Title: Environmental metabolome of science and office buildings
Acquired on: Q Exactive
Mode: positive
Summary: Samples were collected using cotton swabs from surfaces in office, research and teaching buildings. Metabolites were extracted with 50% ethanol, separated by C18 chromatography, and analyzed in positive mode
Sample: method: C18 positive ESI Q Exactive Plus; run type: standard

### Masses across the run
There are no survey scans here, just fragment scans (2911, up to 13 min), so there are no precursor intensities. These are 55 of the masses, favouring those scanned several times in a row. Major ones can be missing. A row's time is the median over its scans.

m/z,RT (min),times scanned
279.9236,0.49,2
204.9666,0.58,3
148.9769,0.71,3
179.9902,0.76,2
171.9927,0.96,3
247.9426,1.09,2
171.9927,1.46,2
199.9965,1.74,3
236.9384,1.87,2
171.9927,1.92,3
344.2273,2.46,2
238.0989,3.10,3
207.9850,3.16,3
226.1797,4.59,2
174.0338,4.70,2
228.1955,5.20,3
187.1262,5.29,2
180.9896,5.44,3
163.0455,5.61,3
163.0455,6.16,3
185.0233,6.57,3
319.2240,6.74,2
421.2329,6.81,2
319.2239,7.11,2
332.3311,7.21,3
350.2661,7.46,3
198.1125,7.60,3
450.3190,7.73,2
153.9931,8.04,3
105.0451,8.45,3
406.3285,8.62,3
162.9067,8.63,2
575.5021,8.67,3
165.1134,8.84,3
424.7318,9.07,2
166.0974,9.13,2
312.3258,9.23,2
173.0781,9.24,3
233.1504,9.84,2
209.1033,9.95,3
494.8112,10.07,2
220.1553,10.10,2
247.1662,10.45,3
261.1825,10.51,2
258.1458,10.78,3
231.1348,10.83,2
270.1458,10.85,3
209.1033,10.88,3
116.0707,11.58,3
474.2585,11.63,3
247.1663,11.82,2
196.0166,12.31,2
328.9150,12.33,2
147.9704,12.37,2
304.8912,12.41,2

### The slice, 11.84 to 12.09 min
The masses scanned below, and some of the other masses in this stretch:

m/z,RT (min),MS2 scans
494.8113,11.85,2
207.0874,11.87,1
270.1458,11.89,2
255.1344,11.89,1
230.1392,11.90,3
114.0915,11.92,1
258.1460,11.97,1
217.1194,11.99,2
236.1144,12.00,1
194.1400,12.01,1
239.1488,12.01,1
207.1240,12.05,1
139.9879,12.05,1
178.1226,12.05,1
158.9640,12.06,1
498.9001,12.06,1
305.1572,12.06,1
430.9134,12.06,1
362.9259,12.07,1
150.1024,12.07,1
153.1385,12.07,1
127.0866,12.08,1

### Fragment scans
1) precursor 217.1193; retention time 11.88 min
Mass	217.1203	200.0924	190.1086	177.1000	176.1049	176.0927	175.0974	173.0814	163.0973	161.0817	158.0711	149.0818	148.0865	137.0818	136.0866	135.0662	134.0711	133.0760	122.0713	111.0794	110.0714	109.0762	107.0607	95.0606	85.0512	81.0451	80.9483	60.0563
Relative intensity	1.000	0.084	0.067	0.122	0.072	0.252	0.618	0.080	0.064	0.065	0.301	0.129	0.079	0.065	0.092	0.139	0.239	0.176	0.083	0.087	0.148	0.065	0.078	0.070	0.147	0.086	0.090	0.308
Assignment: Ion formula probably C10H13N6+.

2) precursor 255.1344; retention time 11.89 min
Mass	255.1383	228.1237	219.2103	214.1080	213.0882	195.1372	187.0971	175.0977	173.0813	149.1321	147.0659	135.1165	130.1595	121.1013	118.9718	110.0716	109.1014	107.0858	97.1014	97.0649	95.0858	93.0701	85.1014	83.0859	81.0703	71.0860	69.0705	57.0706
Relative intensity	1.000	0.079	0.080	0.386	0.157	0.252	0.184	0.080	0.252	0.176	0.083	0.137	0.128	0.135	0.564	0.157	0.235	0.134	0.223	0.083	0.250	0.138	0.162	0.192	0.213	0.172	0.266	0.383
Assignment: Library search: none. Formula: undetermined. Neutral losses: HCN to 228.1237, C3H6 to 213.0882. Fragments with one fitting formula: 109.1014 C8H13+, 97.1014 C7H13+, 95.0858 C7H11+, 69.0705 C5H9+, 57.0706 C4H9+.

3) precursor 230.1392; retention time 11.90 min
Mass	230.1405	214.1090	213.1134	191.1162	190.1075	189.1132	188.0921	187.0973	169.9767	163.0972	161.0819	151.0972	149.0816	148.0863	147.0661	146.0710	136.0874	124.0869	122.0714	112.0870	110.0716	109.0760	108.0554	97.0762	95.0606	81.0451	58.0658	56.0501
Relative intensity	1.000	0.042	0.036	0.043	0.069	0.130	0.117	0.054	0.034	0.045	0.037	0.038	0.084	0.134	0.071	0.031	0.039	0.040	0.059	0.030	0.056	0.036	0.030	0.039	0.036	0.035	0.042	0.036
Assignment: Ion formula probably C12H16N5+. This spectrum alone may not be enough to confirm it.

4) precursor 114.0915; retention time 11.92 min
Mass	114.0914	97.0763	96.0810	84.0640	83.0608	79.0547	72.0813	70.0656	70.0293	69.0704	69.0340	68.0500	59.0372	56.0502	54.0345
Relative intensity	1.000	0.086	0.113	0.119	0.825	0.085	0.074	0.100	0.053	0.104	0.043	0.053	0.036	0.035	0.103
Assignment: The ion is C6H12NO+.

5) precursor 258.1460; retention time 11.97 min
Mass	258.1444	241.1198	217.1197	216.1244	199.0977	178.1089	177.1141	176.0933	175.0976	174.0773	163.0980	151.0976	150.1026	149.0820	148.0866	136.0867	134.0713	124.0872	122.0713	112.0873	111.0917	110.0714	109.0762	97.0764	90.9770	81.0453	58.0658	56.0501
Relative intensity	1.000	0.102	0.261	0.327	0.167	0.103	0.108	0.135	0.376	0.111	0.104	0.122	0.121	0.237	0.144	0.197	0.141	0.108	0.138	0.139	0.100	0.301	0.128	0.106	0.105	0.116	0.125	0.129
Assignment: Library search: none. Formula candidates: C12H16N7+, score 0.37. Neutral losses: NH3 to 241.1198, C6H10O4 to 112.0873. Fragments with one fitting formula: 136.0867 C7H10N3+, 122.0713 C6H8N3+, 110.0714 C5H8N3+, 109.0762 C6H9N2+, 56.0501 C3H6N+. Commonly read as 110.0714 (histidine immonium), though other structures fit.

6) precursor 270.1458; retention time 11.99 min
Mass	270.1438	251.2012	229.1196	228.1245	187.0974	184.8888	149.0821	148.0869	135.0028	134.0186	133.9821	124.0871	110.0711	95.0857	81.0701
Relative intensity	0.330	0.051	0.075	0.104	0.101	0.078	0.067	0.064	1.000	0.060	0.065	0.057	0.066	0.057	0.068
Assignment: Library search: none. Formula: undetermined. Fragments with one fitting formula: 148.0869 C8H10N3+, 124.0871 C6H10N3+, 110.0711 C5H8N3+, 95.0857 C7H11+, 81.0701 C6H9+.

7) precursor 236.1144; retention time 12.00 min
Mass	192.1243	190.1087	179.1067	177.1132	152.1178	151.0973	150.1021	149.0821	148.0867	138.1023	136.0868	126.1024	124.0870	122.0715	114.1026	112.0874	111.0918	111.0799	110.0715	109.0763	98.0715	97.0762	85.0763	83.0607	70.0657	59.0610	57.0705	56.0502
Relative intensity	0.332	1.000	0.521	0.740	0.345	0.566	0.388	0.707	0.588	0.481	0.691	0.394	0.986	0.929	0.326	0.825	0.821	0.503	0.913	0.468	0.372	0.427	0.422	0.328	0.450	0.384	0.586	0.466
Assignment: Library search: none. Formula candidates: C10H14N5O2+, score 0.81. Neutral losses: CO2 to 192.1243, CH2O2 to 190.1087. Fragments with one fitting formula: 136.0868 C7H10N3+, 124.0870 C6H10N3+, 122.0715 C6H8N3+, 111.0918 C6H11N2+, 110.0715 C5H8N3+. Commonly read as 110.0715 (histidine immonium), though other structures fit.

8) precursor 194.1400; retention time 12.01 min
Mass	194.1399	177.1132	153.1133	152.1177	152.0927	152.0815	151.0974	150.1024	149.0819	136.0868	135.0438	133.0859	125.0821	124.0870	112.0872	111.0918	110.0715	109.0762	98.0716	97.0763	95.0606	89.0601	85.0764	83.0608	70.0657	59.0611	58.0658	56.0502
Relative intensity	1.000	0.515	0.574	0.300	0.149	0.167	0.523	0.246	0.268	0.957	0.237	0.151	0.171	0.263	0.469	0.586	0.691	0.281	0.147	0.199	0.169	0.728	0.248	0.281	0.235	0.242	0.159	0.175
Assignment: Ion formula probably C9H16N5+.

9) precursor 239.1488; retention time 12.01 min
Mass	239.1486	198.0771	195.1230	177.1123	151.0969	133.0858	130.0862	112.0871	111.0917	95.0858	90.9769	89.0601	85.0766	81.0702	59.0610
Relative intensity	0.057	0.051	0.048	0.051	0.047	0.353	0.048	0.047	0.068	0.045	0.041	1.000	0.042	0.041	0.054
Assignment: Likely pentaethylene glycol, OCCOCCOCCOCCOCCO or a close isomer (C10H22O6, [M+H]+).
Candidates for C10H22O6 [M+H]+, with the chance of each:
pentaethylene glycol, OCCOCCOCCOCCOCCO (43%)
other (57%)

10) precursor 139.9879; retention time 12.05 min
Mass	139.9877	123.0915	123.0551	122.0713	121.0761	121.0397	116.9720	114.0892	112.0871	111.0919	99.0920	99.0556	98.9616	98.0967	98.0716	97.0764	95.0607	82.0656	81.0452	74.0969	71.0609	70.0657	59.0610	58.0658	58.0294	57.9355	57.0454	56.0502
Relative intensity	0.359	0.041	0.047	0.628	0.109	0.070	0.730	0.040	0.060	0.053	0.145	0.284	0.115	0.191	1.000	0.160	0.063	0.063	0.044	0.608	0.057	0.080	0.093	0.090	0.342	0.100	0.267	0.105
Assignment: Reads as inorganic or metal-containing ion. A better scan would help confirm this.

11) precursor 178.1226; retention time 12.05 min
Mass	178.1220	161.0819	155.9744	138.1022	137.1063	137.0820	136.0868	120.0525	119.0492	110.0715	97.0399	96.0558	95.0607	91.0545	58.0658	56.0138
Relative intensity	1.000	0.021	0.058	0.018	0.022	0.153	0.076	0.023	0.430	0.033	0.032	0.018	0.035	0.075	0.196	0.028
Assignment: C11H16NO+; most likely C11H16NO as [M]+. No structure assigned.
Candidates for C11H16NO [M]+, with the chance of each:
trimethyl(phenacyl)azanium, C[N+](C)(C)CC(=O)c1ccccc1 (17%)
(3-formylphenyl)methyl-trimethylazanium, C[N+](C)(C)Cc1cccc(C=O)c1 (4%)
(2-formylphenyl)methyl-trimethylazanium, C[N+](C)(C)Cc1ccccc1C=O (3%)
other (76%)

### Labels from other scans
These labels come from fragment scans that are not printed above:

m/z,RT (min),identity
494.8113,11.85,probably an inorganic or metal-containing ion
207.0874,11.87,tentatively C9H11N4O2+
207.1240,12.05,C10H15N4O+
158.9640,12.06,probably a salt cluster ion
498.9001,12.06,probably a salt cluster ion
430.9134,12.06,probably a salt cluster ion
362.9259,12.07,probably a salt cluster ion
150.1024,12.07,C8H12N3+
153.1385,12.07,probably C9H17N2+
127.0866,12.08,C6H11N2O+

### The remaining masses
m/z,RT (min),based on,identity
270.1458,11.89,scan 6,unlabelled
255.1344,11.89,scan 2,unlabelled
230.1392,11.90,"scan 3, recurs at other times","tentatively C12H16N5+ (perhaps background, or a peak's tail)"
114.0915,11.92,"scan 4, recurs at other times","probably C6H12NO+ (perhaps background, or a peak's tail)"
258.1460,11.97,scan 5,unlabelled
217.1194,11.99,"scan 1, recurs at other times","tentatively C10H13N6+ (perhaps background, or a peak's tail)"
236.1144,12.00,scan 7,unlabelled
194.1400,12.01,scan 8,tentatively C9H16N5+
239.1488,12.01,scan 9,"likely pentaethylene glycol or an isomer, C10H22O6 [M+H]+, usually a lab contaminant"
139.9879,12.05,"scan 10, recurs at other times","probably an inorganic or metal-containing ion (perhaps background, or a peak's tail)"
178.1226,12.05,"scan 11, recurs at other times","probably C11H16NO [M]+ (perhaps background, or a peak's tail)"
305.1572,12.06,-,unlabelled